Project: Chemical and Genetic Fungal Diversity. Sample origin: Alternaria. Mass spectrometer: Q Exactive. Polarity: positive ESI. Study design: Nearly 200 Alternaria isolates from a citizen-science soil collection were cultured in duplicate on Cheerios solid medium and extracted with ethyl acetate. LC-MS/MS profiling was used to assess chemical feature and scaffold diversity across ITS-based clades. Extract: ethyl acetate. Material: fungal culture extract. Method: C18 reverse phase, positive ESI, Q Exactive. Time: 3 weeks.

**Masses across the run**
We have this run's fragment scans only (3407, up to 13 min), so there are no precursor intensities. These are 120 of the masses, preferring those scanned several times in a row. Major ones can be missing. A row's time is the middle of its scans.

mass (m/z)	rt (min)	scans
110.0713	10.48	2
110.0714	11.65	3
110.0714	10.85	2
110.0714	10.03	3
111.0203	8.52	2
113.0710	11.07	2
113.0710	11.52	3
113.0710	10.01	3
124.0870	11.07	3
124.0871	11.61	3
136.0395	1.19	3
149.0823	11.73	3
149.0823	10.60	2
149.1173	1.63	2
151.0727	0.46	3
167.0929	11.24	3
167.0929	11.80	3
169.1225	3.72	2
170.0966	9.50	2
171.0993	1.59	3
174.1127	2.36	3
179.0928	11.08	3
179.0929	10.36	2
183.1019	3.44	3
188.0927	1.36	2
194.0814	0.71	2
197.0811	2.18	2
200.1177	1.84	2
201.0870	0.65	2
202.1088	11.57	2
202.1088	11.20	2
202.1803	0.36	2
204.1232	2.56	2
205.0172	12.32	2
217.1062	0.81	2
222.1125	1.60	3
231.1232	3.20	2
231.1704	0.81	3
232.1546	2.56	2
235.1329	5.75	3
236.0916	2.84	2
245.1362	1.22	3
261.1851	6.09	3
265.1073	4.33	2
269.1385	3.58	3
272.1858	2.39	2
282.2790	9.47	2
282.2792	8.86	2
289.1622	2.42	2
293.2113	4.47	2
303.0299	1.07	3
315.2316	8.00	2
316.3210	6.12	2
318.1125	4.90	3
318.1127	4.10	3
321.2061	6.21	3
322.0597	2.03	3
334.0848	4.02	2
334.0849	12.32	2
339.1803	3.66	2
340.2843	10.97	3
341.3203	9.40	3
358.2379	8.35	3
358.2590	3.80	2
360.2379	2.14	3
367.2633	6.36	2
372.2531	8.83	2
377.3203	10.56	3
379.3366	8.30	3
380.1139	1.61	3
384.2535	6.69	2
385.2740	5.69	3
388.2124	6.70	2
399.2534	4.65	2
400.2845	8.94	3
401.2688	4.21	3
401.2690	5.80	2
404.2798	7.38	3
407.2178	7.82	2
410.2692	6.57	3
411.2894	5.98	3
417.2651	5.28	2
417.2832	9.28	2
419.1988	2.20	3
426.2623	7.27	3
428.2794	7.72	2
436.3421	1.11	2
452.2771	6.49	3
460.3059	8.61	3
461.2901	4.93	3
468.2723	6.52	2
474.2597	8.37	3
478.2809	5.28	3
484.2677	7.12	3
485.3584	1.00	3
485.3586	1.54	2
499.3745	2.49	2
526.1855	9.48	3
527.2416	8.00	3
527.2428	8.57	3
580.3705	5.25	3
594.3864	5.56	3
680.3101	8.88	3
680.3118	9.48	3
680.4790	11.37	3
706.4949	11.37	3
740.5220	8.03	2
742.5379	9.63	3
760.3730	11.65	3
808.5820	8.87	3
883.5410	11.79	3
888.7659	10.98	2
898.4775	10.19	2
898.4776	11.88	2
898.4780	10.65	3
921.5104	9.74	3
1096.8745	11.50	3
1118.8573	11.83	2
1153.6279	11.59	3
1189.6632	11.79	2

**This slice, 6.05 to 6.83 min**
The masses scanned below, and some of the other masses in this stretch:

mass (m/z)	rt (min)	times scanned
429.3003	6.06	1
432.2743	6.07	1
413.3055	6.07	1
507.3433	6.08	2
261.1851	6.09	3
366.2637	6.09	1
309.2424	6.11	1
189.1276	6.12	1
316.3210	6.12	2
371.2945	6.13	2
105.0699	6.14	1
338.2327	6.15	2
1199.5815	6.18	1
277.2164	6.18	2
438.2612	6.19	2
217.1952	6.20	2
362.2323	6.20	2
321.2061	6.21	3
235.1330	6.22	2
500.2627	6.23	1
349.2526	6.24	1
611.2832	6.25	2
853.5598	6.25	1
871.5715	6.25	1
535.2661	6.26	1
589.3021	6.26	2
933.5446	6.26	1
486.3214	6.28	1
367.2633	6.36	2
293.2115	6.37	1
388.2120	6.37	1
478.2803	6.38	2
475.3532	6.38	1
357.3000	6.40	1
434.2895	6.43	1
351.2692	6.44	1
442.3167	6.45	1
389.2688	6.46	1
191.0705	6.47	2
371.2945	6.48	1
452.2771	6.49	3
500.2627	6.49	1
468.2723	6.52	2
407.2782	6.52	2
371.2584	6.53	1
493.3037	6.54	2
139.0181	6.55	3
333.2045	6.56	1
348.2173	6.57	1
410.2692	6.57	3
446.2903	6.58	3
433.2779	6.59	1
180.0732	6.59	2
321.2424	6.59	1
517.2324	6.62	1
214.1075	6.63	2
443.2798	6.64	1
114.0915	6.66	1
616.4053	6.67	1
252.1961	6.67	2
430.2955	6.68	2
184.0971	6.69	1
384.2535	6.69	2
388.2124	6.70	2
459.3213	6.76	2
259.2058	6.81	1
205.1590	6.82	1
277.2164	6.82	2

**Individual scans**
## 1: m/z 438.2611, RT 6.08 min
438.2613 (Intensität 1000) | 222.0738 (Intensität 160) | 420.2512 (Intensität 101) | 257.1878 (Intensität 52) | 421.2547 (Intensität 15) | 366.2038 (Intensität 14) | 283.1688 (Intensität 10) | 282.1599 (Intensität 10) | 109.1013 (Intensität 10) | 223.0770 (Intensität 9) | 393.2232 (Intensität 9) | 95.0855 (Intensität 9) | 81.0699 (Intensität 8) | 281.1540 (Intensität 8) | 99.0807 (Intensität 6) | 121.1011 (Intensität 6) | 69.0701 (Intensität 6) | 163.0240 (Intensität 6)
Ion C25H37NNaO4+, likely [M+Na]+ of C25H37NO4; structure open.
Candidates for C25H37NO4 [M+Na]+, with the chance of each:
- CC=C(C)C1C=CC2CC(C)CC(C)C2C1C(O)=C1C(=O)NC(CC(C)(C)O)C1=O: 34%
- CC1CC(C)C2C(C=CC(C3(C)OC3C)C2C(=O)C2=C(O)C(C(C)C)N(C)C2=O)C1: 12%
- none of these: 54%
Annotated peaks:
- 438.2613: C25H37NNaO4+ (precursor)
- 420.2512: C25H35NNaO3+ loss of H2O
- 366.2038: C21H29NNaO3+ loss of C4H8O
- 283.1688: C19H23O2+
- 281.1540: C19H21O2+
- 257.1878: C16H26NaO+
- 222.0738: C9H13NNaO4+
- 109.1013: C8H13+
- 95.0855: C7H11+
- 81.0699: C6H9+

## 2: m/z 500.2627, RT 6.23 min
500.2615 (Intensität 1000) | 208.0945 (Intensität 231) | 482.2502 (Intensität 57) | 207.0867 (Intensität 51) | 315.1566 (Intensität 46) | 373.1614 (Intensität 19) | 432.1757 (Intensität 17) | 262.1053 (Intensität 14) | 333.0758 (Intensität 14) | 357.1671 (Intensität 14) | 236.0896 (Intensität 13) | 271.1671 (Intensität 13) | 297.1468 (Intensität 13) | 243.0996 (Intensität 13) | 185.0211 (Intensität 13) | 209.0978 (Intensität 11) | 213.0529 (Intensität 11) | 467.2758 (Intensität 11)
Tentative formulas, best first: C21H43NO10P+ 0.51; C26H39NNaO7+ 0.49. If right, neutral C21H42NO10P, [M+H]+. Under C21H43NO10P+: peaks explained: 482.2502 C21H41NO9P+, 373.1614 C14H30O9P+, 357.1671 C14H30O8P+, 315.1566 C12H28O7P+, 297.1468 C12H26O6P+, 271.1671 C11H28O5P+, 262.1053 C7H21NO7P+, 243.0996 C8H20O6P+, 213.0529 C6H14O6P+, 207.0867 C8H15O6+, 185.0211 C4H10O6P+. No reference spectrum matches.

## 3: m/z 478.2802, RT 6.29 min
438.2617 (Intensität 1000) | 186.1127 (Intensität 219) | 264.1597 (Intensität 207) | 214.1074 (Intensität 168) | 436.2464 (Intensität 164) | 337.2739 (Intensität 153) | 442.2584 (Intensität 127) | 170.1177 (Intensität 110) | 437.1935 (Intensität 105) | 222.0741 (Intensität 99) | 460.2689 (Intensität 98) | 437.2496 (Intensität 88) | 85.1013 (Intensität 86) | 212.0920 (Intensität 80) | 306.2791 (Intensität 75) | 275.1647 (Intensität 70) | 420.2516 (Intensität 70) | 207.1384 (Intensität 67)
Ion C26H40NO7+, likely [M+H]+ of C26H39NO7; structure open. This scan alone may not settle the call.
Annotated peaks:
- 460.2689: C26H38NO6+ loss of H2O
- 442.2584: C26H36NO5+ loss of 2 H2O
- 438.2617: C24H38O7+•
- 436.2464: C24H36O7+•
- 337.2739: C21H37O3+
- 306.2791: C20H36NO+
- 275.1647: C17H23O3+
- 264.1597: C15H22NO3+
- 214.1074: C10H16NO4+
- 212.0920: C10H14NO4+
- 207.1384: C13H19O2+
- 186.1127: C9H16NO3+
- 170.1177: C9H16NO2+
- 85.1013: C6H13+

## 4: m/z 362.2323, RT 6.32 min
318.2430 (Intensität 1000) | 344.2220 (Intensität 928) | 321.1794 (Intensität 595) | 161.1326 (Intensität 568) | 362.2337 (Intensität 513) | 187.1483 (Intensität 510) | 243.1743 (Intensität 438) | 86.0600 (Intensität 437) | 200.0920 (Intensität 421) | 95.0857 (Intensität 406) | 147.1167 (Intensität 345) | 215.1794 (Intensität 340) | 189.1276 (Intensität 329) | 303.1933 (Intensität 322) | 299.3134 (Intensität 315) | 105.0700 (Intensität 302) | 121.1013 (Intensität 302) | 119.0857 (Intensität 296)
Ion C21H32NO4+, likely [M+H]+ of C21H31NO4; structure open.
Annotated peaks:
- 362.2337: C21H32NO4+ (precursor)
- 344.2220: C21H30NO3+ loss of H2O
- 318.2430: C20H32NO2+ loss of CO2
- 243.1743: C17H23O+
- 215.1794: C16H23+
- 200.0920: C9H14NO4+
- 189.1276: C13H17O+
- 187.1483: C14H19+
- 161.1326: C12H17+
- 147.1167: C11H15+
- 121.1013: C9H13+
- 119.0857: C9H11+
- 105.0700: C8H9+
- 95.0857: C7H11+
- 86.0600: C4H8NO+

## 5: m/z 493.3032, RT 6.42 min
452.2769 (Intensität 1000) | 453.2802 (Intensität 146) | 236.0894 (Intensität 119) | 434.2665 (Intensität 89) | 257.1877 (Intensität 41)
Ion formula probably C28H42N2NaO4+. Another ion of the same compound would help confirm this.
Annotated peaks:
- 452.2769: C26H39NNaO4+ loss of C2H3N
- 434.2665: C26H37NNaO3+ loss of C2H5NO
- 257.1877: C16H26NaO+
- 236.0894: C10H15NNaO4+

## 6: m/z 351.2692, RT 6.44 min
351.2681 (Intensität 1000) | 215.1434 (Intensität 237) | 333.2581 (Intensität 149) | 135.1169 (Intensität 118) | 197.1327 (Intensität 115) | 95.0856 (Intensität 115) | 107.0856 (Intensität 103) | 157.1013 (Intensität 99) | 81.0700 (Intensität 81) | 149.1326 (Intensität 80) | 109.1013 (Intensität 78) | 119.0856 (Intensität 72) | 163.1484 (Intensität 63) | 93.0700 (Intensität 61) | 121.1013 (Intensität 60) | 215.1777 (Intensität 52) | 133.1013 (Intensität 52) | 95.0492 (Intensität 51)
Ion formula probably C25H35O+.
Annotated peaks:
- 351.2681: C25H35O+ (precursor)
- 333.2581: C25H33+ loss of H2O
- 215.1434: C15H19O+
- 197.1327: C15H17+
- 163.1484: C12H19+
- 157.1013: C12H13+
- 149.1326: C11H17+
- 135.1169: C10H15+
- 133.1013: C10H13+
- 121.1013: C9H13+
- 119.0856: C9H11+
- 109.1013: C8H13+
- 107.0856: C8H11+
- 95.0856: C7H11+
- 95.0492: C6H7O+
- 93.0700: C7H9+
- 81.0700: C6H9+

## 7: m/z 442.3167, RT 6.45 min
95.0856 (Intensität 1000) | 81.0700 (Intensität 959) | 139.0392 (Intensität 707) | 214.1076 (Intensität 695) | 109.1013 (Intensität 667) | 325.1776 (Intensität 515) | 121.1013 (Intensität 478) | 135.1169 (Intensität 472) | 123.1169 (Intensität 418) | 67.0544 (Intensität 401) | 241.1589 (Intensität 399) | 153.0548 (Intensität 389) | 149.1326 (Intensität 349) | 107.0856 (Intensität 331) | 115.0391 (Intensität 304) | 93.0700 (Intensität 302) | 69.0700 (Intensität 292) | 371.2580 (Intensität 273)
Ion formula C24H44NO6+; adduct and structure open.
Annotated peaks:
- 371.2580: C24H35O3+
- 241.1589: C17H21O+
- 214.1076: C10H16NO4+
- 153.0548: C8H9O3+
- 149.1326: C11H17+
- 139.0392: C7H7O3+
- 135.1169: C10H15+
- 123.1169: C9H15+
- 121.1013: C9H13+
- 115.0391: C5H7O3+
- 109.1013: C8H13+
- 107.0856: C8H11+
- 95.0856: C7H11+
- 93.0700: C7H9+
- 81.0700: C6H9+
- 69.0700: C5H9+
- 67.0544: C5H7+

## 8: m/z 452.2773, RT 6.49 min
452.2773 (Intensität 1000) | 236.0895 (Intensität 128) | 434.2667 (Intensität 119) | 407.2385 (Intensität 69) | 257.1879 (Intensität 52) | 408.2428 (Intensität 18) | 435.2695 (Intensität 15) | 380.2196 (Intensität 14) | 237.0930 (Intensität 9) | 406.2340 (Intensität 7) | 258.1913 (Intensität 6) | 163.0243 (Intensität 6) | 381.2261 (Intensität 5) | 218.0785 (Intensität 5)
Tentatively Antibiotic PF 1052, CCC(C)C1C(=O)C(=C(O)C2C3C(C)CC(C)CC3C=CC2C2(C)OC2C)C(=O)N1C or a related isomer (C26H39NO4, [M+Na]+). Class: Pyrrolidines.
Annotated peaks:
- 452.2773: C26H39NNaO4+ (precursor)
- 434.2667: C26H37NNaO3+ loss of H2O
- 406.2340: C24H33NNaO3+ loss of C2H6O
- 380.2196: C22H31NNaO3+ loss of C4H8O
- 257.1879: C16H26NaO+
- 236.0895: C10H15NNaO4+
- 218.0785: C10H13NNaO3+

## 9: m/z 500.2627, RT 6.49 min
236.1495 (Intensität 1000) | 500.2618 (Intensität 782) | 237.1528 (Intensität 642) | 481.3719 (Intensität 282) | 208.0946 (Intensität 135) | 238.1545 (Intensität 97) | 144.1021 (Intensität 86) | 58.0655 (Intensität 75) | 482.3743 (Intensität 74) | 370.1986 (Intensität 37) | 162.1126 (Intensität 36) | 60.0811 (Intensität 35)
Ion C26H39NNaO7+, likely [M+Na]+ of C26H39NO7; structure open. Another ion of the same compound would help confirm this.
Annotated peaks:
- 500.2618: C26H39NNaO7+ (precursor)
- 236.1495: C10H22NO5+
- 208.0946: C9H15NNaO3+
- 144.1021: C7H14NO2+
- 58.0655: C3H8N+

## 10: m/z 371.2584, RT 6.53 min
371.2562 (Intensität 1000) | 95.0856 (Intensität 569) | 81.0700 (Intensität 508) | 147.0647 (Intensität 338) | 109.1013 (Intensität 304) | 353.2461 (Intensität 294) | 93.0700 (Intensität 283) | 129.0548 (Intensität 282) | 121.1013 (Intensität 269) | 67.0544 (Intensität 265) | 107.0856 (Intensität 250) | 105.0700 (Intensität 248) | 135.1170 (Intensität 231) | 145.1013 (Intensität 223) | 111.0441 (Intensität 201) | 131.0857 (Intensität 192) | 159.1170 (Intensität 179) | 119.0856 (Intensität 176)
Ion formula C24H35O3+; adduct and structure open.
Annotated peaks:
- 371.2562: C24H35O3+ (precursor)
- 159.1170: C12H15+
- 145.1013: C11H13+
- 135.1170: C10H15+
- 131.0857: C10H11+
- 129.0548: C6H9O3+
- 121.1013: C9H13+
- 119.0856: C9H11+
- 111.0441: C6H7O2+
- 109.1013: C8H13+
- 107.0856: C8H11+
- 105.0700: C8H9+
- 95.0856: C7H11+
- 93.0700: C7H9+
- 81.0700: C6H9+
- 67.0544: C5H7+

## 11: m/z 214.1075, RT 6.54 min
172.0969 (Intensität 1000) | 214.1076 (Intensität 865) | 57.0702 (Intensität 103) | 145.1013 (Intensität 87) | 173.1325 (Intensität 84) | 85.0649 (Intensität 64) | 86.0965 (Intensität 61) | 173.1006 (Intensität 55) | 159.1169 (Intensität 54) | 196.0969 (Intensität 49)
Ion C10H16NO4+, likely [M+H]+ of C10H15NO4; structure open.
Annotated peaks:
- 214.1076: C10H16NO4+ (precursor)
- 196.0969: C10H14NO3+ loss of H2O
- 172.0969: C8H14NO3+ loss of C2H2O
- 86.0965: C5H12N+
- 85.0649: C5H9O+
- 57.0702: C4H9+

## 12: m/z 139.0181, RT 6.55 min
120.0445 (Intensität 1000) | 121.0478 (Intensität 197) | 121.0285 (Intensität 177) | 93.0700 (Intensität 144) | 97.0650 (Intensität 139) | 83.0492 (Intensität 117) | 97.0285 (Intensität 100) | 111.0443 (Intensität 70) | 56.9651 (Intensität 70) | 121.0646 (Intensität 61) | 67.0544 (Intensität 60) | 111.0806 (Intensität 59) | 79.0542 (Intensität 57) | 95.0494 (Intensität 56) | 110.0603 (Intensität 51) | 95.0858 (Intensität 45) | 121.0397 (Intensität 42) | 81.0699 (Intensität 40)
Likely calcium adduct ion: CaC4H7N2O+. This scan alone may not settle the call.

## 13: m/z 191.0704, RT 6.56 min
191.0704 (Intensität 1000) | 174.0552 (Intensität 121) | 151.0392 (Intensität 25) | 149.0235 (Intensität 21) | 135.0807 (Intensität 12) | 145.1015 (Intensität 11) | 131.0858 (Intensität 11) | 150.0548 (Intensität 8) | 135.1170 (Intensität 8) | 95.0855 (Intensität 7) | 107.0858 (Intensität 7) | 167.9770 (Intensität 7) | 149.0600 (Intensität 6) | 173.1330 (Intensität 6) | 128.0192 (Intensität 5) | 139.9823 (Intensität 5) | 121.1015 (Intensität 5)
Likely calcium adduct ion: CaC5H15N2O3+.

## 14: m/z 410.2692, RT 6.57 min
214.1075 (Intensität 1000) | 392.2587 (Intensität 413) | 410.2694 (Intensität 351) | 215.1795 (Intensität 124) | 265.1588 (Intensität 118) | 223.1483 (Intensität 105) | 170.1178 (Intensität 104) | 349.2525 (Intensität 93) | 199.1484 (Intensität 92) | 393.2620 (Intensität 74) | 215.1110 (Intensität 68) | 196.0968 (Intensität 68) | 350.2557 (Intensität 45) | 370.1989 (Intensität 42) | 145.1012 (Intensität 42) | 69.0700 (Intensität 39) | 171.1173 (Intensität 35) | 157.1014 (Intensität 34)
Neutral losses: H2O to 392.2587. By mass alone: 170.1178 C9H16NO2+. Formula: undetermined. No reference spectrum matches.

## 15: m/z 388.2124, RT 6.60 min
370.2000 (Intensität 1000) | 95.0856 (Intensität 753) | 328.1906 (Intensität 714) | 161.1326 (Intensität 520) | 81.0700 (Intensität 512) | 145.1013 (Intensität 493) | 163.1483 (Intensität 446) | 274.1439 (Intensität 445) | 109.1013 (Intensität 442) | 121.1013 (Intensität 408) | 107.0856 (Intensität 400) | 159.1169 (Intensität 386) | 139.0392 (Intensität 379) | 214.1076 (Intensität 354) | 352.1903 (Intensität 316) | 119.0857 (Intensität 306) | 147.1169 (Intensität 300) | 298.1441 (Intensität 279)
Ion C22H30NO5+, likely [M+H]+ of C22H29NO5; structure open.
Annotated peaks:
- 352.1903: C22H26NO3+ loss of 2 H2O
- 328.1906: C20H26NO3+ loss of C2H4O2
- 298.1441: C18H20NO3+ loss of C4H10O2
- 274.1439: C16H20NO3+
- 214.1076: C10H16NO4+
- 163.1483: C12H19+
- 161.1326: C12H17+
- 159.1169: C12H15+
- 147.1169: C11H15+
- 145.1013: C11H13+
- 139.0392: C7H7O3+
- 121.1013: C9H13+
- 119.0857: C9H11+
- 109.1013: C8H13+
- 107.0856: C8H11+
- 95.0856: C7H11+
- 81.0700: C6H9+

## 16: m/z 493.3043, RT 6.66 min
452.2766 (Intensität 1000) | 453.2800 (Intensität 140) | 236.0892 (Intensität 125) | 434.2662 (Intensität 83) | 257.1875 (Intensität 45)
Ion formula probably C28H42N2NaO4+. Another ion of the same compound would help confirm this.
Annotated peaks:
- 452.2766: C26H39NNaO4+ loss of C2H3N
- 434.2662: C26H37NNaO3+ loss of C2H5NO
- 257.1875: C16H26NaO+
- 236.0892: C10H15NNaO4+

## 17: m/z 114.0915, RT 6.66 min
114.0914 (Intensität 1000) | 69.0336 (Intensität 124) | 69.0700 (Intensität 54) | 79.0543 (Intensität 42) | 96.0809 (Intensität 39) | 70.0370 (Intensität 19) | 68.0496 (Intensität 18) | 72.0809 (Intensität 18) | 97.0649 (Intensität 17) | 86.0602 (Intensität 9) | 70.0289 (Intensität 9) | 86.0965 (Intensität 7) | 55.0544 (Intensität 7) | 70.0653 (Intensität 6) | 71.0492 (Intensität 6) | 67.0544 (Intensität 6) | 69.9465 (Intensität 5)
Ion formula C6H12NO+; adduct and structure open.
Annotated peaks:
- 114.0914: C6H12NO+ (precursor)
- 97.0649: C6H9O+ loss of NH3
- 96.0809: C6H10N+ loss of H2O
- 86.0965: C5H12N+ loss of CO
- 86.0602: C4H8NO+ loss of C2H4
- 79.0543: C6H7+ loss of H2O + NH3
- 72.0809: C4H10N+ loss of C2H2O
- 71.0492: C4H7O+ loss of C2H5N
- 70.0653: C4H8N+ loss of C2H4O
- 70.0289: C3H4NO+ loss of C3H8
- 69.0700: C5H9+ loss of CH3NO
- 69.0336: C4H5O+ loss of C2H7N
- 68.0496: C4H6N+ loss of C2H6O
- 67.0544: C5H7+ loss of CH5NO
- 55.0544: C4H7+ loss of C2H5NO

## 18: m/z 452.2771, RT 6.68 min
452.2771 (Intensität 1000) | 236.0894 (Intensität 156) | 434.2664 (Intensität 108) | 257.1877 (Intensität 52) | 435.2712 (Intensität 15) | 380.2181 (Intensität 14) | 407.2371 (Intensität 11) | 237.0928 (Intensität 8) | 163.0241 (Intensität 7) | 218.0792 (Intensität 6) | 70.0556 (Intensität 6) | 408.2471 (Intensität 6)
Tentatively Antibiotic PF 1052, CCC(C)C1C(=O)C(=C(O)C2C3C(C)CC(C)CC3C=CC2C2(C)OC2C)C(=O)N1C or a related isomer (C26H39NO4, [M+Na]+). Class: Pyrrolidines.
Annotated peaks:
- 452.2771: C26H39NNaO4+ (precursor)
- 434.2664: C26H37NNaO3+ loss of H2O
- 257.1877: C16H26NaO+
- 236.0894: C10H15NNaO4+
- 218.0792: C10H13NNaO3+

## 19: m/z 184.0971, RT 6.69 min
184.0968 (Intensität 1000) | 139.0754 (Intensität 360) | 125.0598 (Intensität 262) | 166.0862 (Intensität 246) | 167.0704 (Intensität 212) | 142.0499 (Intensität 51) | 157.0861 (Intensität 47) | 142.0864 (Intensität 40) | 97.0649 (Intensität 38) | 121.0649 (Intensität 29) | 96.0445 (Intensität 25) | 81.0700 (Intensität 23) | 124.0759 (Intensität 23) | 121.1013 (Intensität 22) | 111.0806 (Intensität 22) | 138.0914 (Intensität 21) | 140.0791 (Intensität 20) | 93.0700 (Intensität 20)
Ion C9H14NO3+, likely [M+H]+ of C9H13NO3; structure open.
Candidates for C9H13NO3 [M+H]+, with the chance of each:
- 3-Aipta, CC(=O)C1=C(O)C(C(C)C)NC1=O: 15%
- none of these: 85%
Annotated peaks:
- 184.0968: C9H14NO3+ (precursor)
- 167.0704: C9H11O3+ loss of NH3
- 166.0862: C9H12NO2+ loss of H2O
- 157.0861: C8H13O3+ loss of HCN
- 142.0864: C7H12NO2+ loss of C2H2O
- 142.0499: C6H8NO3+ loss of C3H6
- 139.0754: C8H11O2+ loss of CH3NO
- 138.0914: C8H12NO+ loss of CH2O2
- 125.0598: C7H9O2+ loss of C2H5NO
- 124.0759: C7H10NO+ loss of C2H4O2
- 121.0649: C8H9O+ loss of CH5NO2
- 111.0806: C7H11O+ loss of C2H3NO2
- 97.0649: C6H9O+ loss of C3H5NO2
- 96.0445: C5H6NO+ loss of C4H8O2
- 93.0700: C7H9+ loss of C2H5NO3
- 81.0700: C6H9+

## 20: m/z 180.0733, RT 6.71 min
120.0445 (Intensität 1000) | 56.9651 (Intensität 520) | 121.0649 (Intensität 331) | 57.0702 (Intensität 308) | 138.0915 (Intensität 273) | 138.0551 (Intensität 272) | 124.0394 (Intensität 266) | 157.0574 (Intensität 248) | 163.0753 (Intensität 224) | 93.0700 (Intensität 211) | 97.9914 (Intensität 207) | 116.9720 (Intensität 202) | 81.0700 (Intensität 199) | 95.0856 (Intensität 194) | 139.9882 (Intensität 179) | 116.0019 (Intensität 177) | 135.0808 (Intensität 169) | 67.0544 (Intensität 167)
By mass alone: 57.0702 C4H9+. Formula: undetermined. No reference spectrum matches.

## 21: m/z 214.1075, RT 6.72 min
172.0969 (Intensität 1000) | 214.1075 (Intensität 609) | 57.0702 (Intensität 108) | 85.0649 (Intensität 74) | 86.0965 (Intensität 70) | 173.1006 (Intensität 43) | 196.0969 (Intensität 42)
Ion formula C10H16NO4+; adduct and structure open. May be an in-source fragment.
Annotated peaks:
- 214.1075: C10H16NO4+ (precursor)
- 196.0969: C10H14NO3+ loss of H2O
- 172.0969: C8H14NO3+ loss of C2H2O
- 86.0965: C5H12N+
- 85.0649: C5H9O+
- 57.0702: C4H9+

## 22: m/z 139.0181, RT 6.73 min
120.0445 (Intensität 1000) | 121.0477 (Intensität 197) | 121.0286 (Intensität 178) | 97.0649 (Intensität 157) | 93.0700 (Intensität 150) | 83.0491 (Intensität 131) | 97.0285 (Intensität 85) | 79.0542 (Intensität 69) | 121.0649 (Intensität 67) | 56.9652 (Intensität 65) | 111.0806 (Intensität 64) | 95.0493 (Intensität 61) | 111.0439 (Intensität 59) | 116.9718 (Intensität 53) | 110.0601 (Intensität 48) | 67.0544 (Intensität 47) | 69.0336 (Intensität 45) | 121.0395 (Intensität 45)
Likely calcium adduct ion: CaC4H7N2O+. This scan alone may not settle the call.

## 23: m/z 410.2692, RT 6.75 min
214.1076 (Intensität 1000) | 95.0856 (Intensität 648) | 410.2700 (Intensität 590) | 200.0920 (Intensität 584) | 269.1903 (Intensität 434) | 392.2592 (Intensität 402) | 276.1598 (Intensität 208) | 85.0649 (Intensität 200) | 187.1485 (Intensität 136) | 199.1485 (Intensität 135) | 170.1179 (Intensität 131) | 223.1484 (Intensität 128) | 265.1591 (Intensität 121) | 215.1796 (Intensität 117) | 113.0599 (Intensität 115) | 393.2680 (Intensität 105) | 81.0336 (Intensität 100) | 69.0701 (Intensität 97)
Ion formula probably C26H36NO3+. May be an in-source fragment.
Annotated peaks:
- 410.2700: C26H36NO3+ (precursor)
- 392.2592: C26H34NO2+ loss of H2O
- 276.1598: C16H22NO3+
- 269.1903: C19H25O+
- 265.1591: C19H21O+
- 223.1484: C17H19+
- 215.1796: C16H23+
- 199.1485: C15H19+
- 187.1485: C14H19+
- 170.1179: C9H16NO2+
- 113.0599: C6H9O2+
- 95.0856: C7H11+
- 85.0649: C5H9O+
- 81.0336: C5H5O+
- 69.0701: C5H9+

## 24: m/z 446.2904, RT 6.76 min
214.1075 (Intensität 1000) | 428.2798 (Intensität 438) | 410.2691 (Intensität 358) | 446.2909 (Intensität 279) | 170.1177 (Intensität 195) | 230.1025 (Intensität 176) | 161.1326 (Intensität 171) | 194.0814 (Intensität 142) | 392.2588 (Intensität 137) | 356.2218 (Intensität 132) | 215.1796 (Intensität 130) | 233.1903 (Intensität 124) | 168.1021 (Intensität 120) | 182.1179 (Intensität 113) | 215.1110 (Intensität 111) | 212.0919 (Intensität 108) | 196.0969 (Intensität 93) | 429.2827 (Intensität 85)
Ion C26H40NO5+, likely [M+H]+ of C26H39NO5; structure open.
Annotated peaks:
- 446.2909: C26H40NO5+ (precursor)
- 428.2798: C26H38NO4+ loss of H2O
- 410.2691: C26H36NO3+ loss of 2 H2O
- 392.2588: C26H34NO2+ loss of 3 H2O
- 356.2218: C22H30NO3+ loss of C4H10O2
- 233.1903: C16H25O+
- 230.1025: C10H16NO5+
- 215.1796: C16H23+
- 214.1075: C10H16NO4+
- 212.0919: C10H14NO4+
- 196.0969: C10H14NO3+
- 194.0814: C10H12NO3+
- 182.1179: C10H16NO2+
- 170.1177: C9H16NO2+
- 168.1021: C9H14NO2+
- 161.1326: C12H17+

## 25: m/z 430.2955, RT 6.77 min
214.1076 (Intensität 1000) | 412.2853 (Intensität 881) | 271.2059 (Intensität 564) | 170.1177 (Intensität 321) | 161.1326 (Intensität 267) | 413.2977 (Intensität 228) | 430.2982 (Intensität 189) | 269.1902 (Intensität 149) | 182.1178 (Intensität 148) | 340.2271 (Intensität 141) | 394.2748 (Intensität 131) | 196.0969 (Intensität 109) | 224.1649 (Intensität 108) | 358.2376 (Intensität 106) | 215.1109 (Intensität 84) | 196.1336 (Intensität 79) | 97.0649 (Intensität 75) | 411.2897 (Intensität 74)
Level 3: C26H39NO4 | [M+H]+ | C(=O)(c1c(O)c(C(C)CC)n(C)c1O)C1C2C(C)CC(C)CC2C=CC1C1(C)OC1C or isomer.
Annotated peaks:
- 430.2982: C26H40NO4+ (precursor)
- 412.2853: C26H38NO3+ loss of H2O
- 394.2748: C26H36NO2+ loss of 2 H2O
- 358.2376: C22H32NO3+ loss of C4H8O
- 340.2271: C22H30NO2+ loss of C4H10O2
- 224.1649: C13H22NO2+
- 214.1076: C10H16NO4+
- 196.1336: C11H18NO2+
- 196.0969: C10H14NO3+
- 182.1178: C10H16NO2+
- 170.1177: C9H16NO2+
- 161.1326: C12H17+
- 97.0649: C6H9O+

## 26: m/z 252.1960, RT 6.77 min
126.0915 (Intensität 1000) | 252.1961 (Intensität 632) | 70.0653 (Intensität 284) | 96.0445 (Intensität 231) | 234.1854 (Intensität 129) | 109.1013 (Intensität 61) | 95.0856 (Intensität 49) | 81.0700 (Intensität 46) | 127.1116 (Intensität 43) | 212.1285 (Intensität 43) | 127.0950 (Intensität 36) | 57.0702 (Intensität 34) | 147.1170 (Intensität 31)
Ion formula C15H26NO2+; adduct and structure open.
Annotated peaks:
- 252.1961: C15H26NO2+ (precursor)
- 234.1854: C15H24NO+ loss of H2O
- 127.1116: C8H15O+
- 126.0915: C7H12NO+
- 109.1013: C8H13+
- 96.0445: C5H6NO+
- 95.0856: C7H11+
- 81.0700: C6H9+
- 70.0653: C4H8N+

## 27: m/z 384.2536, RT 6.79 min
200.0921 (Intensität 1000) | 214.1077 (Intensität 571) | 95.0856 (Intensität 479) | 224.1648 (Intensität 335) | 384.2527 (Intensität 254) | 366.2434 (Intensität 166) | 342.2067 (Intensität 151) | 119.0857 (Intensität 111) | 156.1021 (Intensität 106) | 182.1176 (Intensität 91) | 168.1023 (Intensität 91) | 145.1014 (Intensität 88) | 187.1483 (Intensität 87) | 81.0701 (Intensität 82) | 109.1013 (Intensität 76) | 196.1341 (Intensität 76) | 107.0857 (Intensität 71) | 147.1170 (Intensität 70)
Ion formula probably C24H34NO3+.

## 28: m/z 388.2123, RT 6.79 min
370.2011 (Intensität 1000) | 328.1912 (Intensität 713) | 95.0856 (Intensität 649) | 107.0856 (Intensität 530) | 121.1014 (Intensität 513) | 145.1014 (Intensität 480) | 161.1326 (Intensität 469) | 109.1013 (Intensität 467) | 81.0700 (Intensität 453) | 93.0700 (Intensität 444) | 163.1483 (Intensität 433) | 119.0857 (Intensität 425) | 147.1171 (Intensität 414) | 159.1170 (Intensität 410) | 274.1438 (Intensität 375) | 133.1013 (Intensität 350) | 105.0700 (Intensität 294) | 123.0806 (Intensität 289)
Ion formula C22H30NO5+; adduct and structure open.
Annotated peaks:
- 370.2011: C22H28NO4+ loss of H2O
- 328.1912: C20H26NO3+ loss of C2H4O2
- 274.1438: C16H20NO3+
- 163.1483: C12H19+
- 161.1326: C12H17+
- 159.1170: C12H15+
- 147.1171: C11H15+
- 145.1014: C11H13+
- 133.1013: C10H13+
- 123.0806: C8H11O+
- 121.1014: C9H13+
- 119.0857: C9H11+
- 109.1013: C8H13+
- 107.0856: C8H11+
- 105.0700: C8H9+
- 95.0856: C7H11+
- 93.0700: C7H9+
- 81.0700: C6H9+

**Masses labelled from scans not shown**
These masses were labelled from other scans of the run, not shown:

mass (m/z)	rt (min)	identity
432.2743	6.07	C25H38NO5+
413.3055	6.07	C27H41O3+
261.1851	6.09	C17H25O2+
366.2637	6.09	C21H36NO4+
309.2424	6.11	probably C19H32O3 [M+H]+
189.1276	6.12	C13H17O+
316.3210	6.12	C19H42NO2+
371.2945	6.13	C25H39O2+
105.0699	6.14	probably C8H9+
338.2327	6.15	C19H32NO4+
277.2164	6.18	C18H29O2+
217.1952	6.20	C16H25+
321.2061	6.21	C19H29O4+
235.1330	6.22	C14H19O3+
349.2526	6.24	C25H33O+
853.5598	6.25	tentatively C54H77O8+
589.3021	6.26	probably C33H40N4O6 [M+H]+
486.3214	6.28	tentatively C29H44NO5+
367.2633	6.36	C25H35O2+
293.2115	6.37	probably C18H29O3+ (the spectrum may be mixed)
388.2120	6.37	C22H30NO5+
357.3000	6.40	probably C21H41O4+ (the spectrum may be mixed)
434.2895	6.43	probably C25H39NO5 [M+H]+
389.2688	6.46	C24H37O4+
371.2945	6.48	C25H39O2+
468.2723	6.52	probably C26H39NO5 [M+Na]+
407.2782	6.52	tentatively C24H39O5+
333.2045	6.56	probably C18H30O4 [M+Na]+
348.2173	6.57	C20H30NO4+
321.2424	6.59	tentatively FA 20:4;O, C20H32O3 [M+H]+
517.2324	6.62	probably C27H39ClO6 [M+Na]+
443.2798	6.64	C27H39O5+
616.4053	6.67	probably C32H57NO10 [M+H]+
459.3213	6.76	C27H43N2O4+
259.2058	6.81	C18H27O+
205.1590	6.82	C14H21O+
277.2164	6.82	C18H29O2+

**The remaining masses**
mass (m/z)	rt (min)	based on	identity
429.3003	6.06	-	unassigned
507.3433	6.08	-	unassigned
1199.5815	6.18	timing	probably [2M+Na]+ of the molecule that gives 589.3021 (C33H40N4O6)
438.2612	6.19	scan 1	probably C25H37NO4 [M+Na]+
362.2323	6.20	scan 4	probably C21H31NO4 [M+H]+
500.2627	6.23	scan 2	unassigned
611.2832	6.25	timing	probably [M+Na]+ of the molecule that gives 589.3021 (C33H40N4O6)
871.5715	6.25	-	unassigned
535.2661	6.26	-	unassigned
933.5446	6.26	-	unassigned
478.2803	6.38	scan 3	probably C26H39NO7 [M+H]+
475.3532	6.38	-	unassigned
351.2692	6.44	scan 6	tentatively C25H35O+
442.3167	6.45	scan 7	C24H44NO6+
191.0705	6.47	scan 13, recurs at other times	probably a calcium adduct ion (perhaps background, or a peak's tail)
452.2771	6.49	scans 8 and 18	tentatively Antibiotic PF 1052 or an isomer, C26H39NO4 [M+Na]+
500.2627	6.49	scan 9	probably C26H39NO7 [M+Na]+
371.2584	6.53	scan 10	C24H35O3+
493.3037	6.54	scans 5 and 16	tentatively C28H42N2NaO4+
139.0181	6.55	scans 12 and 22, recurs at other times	probably a calcium adduct ion (perhaps background, or a peak's tail)
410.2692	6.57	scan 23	tentatively C26H36NO3+
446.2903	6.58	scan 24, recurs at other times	probably C26H39NO5 [M+H]+ (perhaps background, or a peak's tail)
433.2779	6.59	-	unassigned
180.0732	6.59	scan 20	unassigned
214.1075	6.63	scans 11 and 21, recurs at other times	probably C10H15NO4 [M+H]+ (perhaps background, or a peak's tail)
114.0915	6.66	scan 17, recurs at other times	C6H12NO+ (perhaps background, or a peak's tail)
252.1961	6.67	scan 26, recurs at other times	C15H26NO2+ (perhaps background, or a peak's tail)
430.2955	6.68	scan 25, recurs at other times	tentatively CCC(C)c1c(O)c(C(=O)C2C3C(C)CC(C)CC3C=CC2C2(C)OC2C)c(O)n1C or an isomer, C26H39NO4 [M+H]+ (perhaps background, or a peak's tail)
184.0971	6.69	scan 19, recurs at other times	probably C9H13NO3 [M+H]+ (perhaps background, or a peak's tail)
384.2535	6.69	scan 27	tentatively C24H34NO3+
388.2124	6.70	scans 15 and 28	probably C22H29NO5 [M+H]+

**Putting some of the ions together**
- At 6.26 min, 3 masses probably come from one molecule, C33H40N4O6: 589.3021 [M+H]+, 611.2832 [M+Na]+ and 1199.5815 [2M+Na]+.